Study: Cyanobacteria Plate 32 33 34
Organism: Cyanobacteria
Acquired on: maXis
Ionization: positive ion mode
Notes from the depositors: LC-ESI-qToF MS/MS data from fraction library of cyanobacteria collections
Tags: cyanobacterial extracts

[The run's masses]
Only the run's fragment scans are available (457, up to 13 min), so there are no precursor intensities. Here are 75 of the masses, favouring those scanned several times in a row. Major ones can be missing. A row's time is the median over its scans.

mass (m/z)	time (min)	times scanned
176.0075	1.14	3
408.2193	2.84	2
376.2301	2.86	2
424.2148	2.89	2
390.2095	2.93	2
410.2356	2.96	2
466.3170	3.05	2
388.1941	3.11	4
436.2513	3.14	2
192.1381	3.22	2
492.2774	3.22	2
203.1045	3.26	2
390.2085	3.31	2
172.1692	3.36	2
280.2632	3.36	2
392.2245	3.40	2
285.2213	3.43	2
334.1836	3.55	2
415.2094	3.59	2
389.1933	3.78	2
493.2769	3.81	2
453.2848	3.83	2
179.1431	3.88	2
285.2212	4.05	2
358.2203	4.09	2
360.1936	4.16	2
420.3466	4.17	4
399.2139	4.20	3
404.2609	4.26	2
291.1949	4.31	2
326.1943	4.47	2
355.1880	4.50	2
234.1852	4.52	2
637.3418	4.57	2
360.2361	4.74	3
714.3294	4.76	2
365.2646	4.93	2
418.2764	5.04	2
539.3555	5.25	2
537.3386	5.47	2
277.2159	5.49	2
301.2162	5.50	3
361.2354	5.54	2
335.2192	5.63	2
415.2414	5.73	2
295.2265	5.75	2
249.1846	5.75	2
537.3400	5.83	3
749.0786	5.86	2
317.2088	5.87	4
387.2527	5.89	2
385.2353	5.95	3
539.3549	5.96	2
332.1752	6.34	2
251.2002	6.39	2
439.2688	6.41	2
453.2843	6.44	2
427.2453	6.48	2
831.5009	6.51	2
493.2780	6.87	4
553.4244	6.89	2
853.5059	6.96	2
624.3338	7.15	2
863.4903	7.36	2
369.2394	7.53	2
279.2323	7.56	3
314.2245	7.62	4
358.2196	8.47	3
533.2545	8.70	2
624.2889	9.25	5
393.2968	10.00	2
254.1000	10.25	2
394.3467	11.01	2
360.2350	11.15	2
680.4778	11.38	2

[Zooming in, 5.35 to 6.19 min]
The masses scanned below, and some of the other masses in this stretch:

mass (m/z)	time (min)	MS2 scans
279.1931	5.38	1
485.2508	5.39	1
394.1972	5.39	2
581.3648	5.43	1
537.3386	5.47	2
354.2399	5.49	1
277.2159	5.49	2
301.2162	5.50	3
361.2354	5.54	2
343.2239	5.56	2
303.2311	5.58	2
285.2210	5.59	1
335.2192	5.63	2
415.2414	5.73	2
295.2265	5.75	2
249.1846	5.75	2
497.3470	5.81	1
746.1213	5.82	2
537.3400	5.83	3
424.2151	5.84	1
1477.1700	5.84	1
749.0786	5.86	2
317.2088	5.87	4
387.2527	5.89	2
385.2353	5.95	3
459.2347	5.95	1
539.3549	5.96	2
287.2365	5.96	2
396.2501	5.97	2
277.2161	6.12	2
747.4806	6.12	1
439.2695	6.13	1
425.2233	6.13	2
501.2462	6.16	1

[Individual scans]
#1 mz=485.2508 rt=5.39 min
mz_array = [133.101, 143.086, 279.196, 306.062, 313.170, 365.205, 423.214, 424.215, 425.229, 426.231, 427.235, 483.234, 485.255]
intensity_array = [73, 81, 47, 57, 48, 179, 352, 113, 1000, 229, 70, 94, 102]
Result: Likely formula C26H38O7 ([M+Na]+, ion C26H38NaO7+). Confidence 0.96.
Fragment ions:
m/z 485.255 precursor
m/z 425.229 C24H34NaO5+
m/z 279.196 C17H27O3+
m/z 143.086 C11H11+
m/z 133.101 C10H13+
Structure candidates for C26H38O7 [M+Na]+, most likely first:
C=C1C2CC(O)C3C4(C)CCC(OC(C)=O)C(C)(C)C4CC(OC(C)=O)C3(C2)C1OC(C)=O 0.13
CC(=O)OCC=C(C)CCC1C(COC(C)=O)=CCC2C(C)(COC(C)=O)C(=O)CCC12C 0.04
none of these 0.83

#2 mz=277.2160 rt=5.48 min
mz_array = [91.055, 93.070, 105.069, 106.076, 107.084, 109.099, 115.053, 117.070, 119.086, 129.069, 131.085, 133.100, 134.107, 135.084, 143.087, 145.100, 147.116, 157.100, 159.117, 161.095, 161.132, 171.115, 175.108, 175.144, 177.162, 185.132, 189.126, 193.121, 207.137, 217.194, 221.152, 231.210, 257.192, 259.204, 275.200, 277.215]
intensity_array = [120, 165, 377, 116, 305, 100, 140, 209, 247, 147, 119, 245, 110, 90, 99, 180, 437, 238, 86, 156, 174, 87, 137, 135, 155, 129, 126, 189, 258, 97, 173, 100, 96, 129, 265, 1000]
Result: The ion is C18H29O2+. Confidence 1.00.
Fragment ions:
m/z 277.215 precursor
m/z 259.204 C18H27O+
m/z 231.210 C17H27+
m/z 221.152 C14H21O2+
m/z 217.194 C16H25+
m/z 207.137 C13H19O2+
m/z 189.126 C13H17O+
m/z 161.132 C12H17+
m/z 161.095 C11H13O+
m/z 159.117 C12H15+
m/z 147.116 C11H15+
m/z 145.100 C11H13+
m/z 133.100 C10H13+
m/z 131.085 C10H11+
m/z 129.069 C10H9+
m/z 119.086 C9H11+
m/z 117.070 C9H9+
m/z 105.069 C8H9+
m/z 93.070 C7H9+
m/z 91.055 C7H7+

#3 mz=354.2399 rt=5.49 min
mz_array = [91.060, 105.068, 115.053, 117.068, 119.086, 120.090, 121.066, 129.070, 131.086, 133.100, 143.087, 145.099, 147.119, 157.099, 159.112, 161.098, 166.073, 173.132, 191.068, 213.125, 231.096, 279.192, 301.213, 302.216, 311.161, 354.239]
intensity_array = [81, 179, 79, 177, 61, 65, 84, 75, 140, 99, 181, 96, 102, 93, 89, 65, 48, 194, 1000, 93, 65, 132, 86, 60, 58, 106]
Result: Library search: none. Formula: undetermined. Fragments with one fitting formula: 173.132 C13H17+, 131.086 C10H11+, 129.070 C10H9+, 119.086 C9H11+.

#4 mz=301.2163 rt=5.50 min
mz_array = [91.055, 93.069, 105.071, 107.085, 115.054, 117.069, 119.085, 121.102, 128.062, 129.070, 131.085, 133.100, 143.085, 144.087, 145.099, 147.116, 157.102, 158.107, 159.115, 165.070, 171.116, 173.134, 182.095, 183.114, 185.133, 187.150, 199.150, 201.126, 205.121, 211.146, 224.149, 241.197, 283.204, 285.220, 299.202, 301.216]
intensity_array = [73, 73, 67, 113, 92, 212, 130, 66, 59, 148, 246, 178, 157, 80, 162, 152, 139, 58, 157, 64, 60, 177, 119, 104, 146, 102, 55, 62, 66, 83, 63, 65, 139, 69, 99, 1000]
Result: The ion is C20H29O2+. Confidence 1.00.
Fragment ions:
m/z 301.216 precursor
m/z 283.204 C20H27O+
m/z 241.197 C18H25+
m/z 205.121 C13H17O2+
m/z 185.133 C14H17+
m/z 171.116 C13H15+
m/z 165.070 C13H9+
m/z 157.102 C12H13+
m/z 147.116 C11H15+
m/z 143.085 C11H11+
m/z 133.100 C10H13+
m/z 131.085 C10H11+
m/z 129.070 C10H9+
m/z 128.062 C10H8+•
m/z 119.085 C9H11+
m/z 117.069 C9H9+
m/z 115.054 C9H7+
m/z 107.085 C8H11+
m/z 105.071 C8H9+
m/z 93.069 C7H9+
m/z 91.055 C7H7+

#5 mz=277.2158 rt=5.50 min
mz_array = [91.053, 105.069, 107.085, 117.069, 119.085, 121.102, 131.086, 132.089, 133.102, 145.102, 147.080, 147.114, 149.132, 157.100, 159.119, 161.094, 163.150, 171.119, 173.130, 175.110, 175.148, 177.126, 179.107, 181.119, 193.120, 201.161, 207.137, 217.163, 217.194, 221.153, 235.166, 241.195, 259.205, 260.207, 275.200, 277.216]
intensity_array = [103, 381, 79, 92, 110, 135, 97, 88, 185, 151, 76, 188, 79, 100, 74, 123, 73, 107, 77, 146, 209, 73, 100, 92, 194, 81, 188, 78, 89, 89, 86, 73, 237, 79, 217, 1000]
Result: The ion is C18H29O2+. Confidence 1.00.
Fragment ions:
m/z 277.216 precursor
m/z 259.205 C18H27O+
m/z 241.195 C18H25+
m/z 221.153 C14H21O2+
m/z 217.194 C16H25+
m/z 207.137 C13H19O2+
m/z 179.107 C11H15O2+
m/z 175.148 C13H19+
m/z 149.132 C11H17+
m/z 147.080 C10H11O+
m/z 145.102 C11H13+
m/z 133.102 C10H13+
m/z 131.086 C10H11+
m/z 121.102 C9H13+
m/z 119.085 C9H11+
m/z 107.085 C8H11+
m/z 105.069 C8H9+
m/z 91.053 C7H7+

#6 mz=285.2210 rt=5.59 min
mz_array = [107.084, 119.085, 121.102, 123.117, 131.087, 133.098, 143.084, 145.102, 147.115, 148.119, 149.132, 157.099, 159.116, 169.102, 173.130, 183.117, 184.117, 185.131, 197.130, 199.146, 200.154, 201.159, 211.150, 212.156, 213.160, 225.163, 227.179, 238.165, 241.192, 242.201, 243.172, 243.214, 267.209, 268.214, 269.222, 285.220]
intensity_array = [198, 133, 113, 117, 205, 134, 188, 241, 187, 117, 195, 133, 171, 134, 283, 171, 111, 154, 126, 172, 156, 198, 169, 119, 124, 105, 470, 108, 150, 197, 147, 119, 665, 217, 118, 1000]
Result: The ion is C20H29O+. Another ion of the same compound would help confirm this.

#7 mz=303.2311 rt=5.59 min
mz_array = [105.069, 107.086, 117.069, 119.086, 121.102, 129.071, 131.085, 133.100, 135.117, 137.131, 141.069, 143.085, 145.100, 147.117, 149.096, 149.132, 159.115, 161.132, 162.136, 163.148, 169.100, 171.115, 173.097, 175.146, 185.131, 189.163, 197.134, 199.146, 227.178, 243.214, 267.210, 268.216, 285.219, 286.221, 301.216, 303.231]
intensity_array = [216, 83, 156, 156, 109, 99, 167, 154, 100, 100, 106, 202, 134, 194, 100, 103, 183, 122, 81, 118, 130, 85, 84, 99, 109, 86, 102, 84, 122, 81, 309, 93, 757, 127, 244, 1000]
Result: The ion is C20H31O2+. Confidence 1.00.
Fragment ions:
m/z 303.231 precursor
m/z 285.219 C20H29O+
m/z 267.210 C20H27+
m/z 227.178 C17H23+
m/z 189.163 C14H21+
m/z 185.131 C14H17+
m/z 173.097 C12H13O+
m/z 163.148 C12H19+
m/z 161.132 C12H17+
m/z 149.132 C11H17+
m/z 149.096 C10H13O+
m/z 147.117 C11H15+
m/z 143.085 C11H11+
m/z 141.069 C11H9+
m/z 135.117 C10H15+
m/z 133.100 C10H13+
m/z 131.085 C10H11+
m/z 129.071 C10H9+
m/z 119.086 C9H11+
m/z 117.069 C9H9+
m/z 107.086 C8H11+
m/z 105.069 C8H9+

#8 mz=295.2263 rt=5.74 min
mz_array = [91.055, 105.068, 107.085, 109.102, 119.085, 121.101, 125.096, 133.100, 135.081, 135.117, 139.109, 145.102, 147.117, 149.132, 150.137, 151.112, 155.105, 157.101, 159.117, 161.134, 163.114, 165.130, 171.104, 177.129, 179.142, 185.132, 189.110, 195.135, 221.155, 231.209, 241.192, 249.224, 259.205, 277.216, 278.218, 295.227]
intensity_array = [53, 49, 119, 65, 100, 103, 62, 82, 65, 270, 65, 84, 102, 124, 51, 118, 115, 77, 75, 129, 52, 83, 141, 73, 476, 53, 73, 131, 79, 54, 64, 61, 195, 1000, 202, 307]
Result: Likely formula C18H30O3 ([M+H]+, ion C18H31O3+). Confidence 0.89.
Fragment ions:
m/z 295.227 precursor
m/z 277.216 C18H29O2+
m/z 259.205 C18H27O+
m/z 221.155 C14H21O2+
m/z 179.142 C12H19O+
m/z 159.117 C12H15+
m/z 157.101 C12H13+
m/z 151.112 C10H15O+
m/z 149.132 C11H17+
m/z 147.117 C11H15+
m/z 145.102 C11H13+
m/z 135.117 C10H15+
m/z 135.081 C9H11O+
m/z 133.100 C10H13+
m/z 125.096 C8H13O+
m/z 121.101 C9H13+
m/z 119.085 C9H11+
m/z 109.102 C8H13+
m/z 107.085 C8H11+
m/z 91.055 C7H7+

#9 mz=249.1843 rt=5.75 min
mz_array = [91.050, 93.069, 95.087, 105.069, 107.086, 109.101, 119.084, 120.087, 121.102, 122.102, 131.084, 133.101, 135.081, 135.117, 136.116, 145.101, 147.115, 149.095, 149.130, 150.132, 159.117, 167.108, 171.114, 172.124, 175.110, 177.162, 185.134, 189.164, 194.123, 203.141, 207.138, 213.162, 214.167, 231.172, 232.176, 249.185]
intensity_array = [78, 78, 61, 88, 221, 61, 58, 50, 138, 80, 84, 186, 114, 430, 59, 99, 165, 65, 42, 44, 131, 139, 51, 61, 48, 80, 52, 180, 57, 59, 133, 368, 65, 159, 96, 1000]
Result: The ion is C16H25O2+. Confidence 1.00. Class: Fatty Acyls.
Fragment ions:
m/z 249.185 precursor
m/z 207.138 C13H19O2+
m/z 189.164 C14H21+
m/z 185.134 C14H17+
m/z 172.124 C13H16+•
m/z 159.117 C12H15+
m/z 149.095 C10H13O+
m/z 145.101 C11H13+
m/z 135.117 C10H15+
m/z 135.081 C9H11O+
m/z 133.101 C10H13+
m/z 121.102 C9H13+
m/z 109.101 C8H13+
m/z 107.086 C8H11+
m/z 105.069 C8H9+
m/z 93.069 C7H9+

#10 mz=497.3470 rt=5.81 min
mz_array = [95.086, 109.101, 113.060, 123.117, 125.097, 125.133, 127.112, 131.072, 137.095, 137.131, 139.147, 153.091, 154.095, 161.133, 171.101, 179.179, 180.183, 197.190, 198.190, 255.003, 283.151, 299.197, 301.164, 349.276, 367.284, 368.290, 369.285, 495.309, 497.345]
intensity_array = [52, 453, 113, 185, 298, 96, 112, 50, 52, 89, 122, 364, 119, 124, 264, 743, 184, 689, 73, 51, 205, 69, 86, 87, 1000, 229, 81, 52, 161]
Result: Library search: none. Formula: undetermined. Fragments with one fitting formula: 161.133 C12H17+, 139.147 C10H19+, 125.133 C9H17+, 125.097 C8H13O+, 123.117 C9H15+, 113.060 C6H9O2+, 109.101 C8H13+, 95.086 C7H11+.

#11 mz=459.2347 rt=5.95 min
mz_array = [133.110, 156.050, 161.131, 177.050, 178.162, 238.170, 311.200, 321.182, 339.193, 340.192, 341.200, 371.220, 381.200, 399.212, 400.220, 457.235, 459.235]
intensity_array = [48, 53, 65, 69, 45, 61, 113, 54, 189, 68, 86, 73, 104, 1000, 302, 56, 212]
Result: Likely formula C24H36O7 ([M+Na]+, ion C24H36NaO7+). Confidence 0.95. Class: Prenol lipids.
Fragment ions:
m/z 459.235 precursor
m/z 400.220 C22H33NaO5+•
m/z 399.212 C22H32NaO5+
m/z 321.182 C20H26NaO2+

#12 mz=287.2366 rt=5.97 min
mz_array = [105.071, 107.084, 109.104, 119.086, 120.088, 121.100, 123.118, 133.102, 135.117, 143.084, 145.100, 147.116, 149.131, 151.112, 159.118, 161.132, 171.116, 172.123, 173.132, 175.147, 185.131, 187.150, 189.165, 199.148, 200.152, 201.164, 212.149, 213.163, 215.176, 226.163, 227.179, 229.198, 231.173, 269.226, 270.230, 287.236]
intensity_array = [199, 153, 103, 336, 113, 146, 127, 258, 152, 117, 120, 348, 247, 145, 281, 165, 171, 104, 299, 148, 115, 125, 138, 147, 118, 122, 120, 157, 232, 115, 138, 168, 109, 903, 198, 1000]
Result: The ion is C20H31O+. Confidence 1.00.
Fragment ions:
m/z 287.236 precursor
m/z 269.226 C20H29+
m/z 231.173 C16H23O+
m/z 227.179 C17H23+
m/z 213.163 C16H21+
m/z 201.164 C15H21+
m/z 199.148 C15H19+
m/z 189.165 C14H21+
m/z 185.131 C14H17+
m/z 175.147 C13H19+
m/z 173.132 C13H17+
m/z 172.123 C13H16+•
m/z 171.116 C13H15+
m/z 161.132 C12H17+
m/z 151.112 C10H15O+
m/z 149.131 C11H17+
m/z 147.116 C11H15+
m/z 135.117 C10H15+
m/z 133.102 C10H13+
m/z 121.100 C9H13+
m/z 119.086 C9H11+
m/z 105.071 C8H9+

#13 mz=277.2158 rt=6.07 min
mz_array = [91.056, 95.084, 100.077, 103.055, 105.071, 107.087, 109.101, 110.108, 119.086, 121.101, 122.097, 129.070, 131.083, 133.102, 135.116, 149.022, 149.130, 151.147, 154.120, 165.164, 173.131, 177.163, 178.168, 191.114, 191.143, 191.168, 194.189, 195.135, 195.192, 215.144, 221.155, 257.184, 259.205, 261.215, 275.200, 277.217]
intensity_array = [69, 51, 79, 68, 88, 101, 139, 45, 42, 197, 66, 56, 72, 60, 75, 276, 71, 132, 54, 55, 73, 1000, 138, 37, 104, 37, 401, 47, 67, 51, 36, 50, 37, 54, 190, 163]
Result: The ion is C18H29O2+. Confidence 0.93.
Fragment ions:
m/z 277.217 precursor
m/z 215.144 C15H19O+
m/z 191.143 C13H19O+
m/z 177.163 C13H21+
m/z 173.131 C13H17+
m/z 165.164 C12H21+
m/z 151.147 C11H19+
m/z 133.102 C10H13+
m/z 129.070 C10H9+
m/z 121.101 C9H13+
m/z 119.086 C9H11+
m/z 109.101 C8H13+
m/z 103.055 C8H7+

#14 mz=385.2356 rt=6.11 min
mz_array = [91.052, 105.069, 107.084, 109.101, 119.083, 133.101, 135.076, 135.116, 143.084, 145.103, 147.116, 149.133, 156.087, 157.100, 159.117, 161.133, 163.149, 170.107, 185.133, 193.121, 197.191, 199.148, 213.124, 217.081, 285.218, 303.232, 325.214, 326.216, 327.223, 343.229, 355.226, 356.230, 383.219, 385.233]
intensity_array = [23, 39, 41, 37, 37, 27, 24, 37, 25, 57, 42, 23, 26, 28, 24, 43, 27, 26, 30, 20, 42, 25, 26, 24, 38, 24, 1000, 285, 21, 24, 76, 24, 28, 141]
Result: The ion is C22H34NaO4+. Confidence 0.97.
Fragment ions:
m/z 385.233 precursor
m/z 355.226 C21H32NaO3+
m/z 325.214 C20H30NaO2+
m/z 197.191 C13H25O+
m/z 161.133 C12H17+
m/z 147.116 C11H15+

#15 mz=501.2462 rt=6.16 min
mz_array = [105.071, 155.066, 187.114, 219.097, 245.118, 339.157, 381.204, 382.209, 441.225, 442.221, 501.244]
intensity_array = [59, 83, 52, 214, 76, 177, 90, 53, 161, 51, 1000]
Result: Ion formula probably C26H38NaO8+. Confidence 0.76.
Fragment ions:
m/z 501.244 precursor
m/z 441.225 C24H34NaO6+
m/z 382.209 C22H31NaO4+•
m/z 339.157 C19H24NaO4+
m/z 245.118 C15H17O3+

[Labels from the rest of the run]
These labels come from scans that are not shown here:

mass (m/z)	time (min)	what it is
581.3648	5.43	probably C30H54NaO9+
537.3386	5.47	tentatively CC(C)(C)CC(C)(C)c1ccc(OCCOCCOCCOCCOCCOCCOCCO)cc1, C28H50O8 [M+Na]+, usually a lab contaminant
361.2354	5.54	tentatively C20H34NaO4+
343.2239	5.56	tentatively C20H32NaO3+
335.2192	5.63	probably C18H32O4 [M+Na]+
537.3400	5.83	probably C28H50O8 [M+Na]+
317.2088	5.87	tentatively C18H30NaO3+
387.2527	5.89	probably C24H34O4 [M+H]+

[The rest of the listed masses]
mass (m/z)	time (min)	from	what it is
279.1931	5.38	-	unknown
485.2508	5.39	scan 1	probably C26H38O7 [M+Na]+
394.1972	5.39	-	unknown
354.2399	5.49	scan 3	unknown
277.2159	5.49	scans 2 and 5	C18H29O2+
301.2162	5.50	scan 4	C20H29O2+
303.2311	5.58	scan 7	C20H31O2+
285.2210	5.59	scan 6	probably C20H29O+
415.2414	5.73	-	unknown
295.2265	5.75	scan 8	probably C18H30O3 [M+H]+
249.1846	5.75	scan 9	C16H25O2+
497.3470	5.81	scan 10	unknown
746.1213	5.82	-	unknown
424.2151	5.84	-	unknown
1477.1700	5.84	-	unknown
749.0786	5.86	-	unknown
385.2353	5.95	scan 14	C22H34NaO4+
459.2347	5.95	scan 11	probably C24H36O7 [M+Na]+
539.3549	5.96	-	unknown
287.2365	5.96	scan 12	C20H31O+
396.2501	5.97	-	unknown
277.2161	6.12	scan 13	C18H29O2+
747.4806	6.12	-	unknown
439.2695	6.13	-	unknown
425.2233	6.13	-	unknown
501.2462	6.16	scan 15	tentatively C26H38NaO8+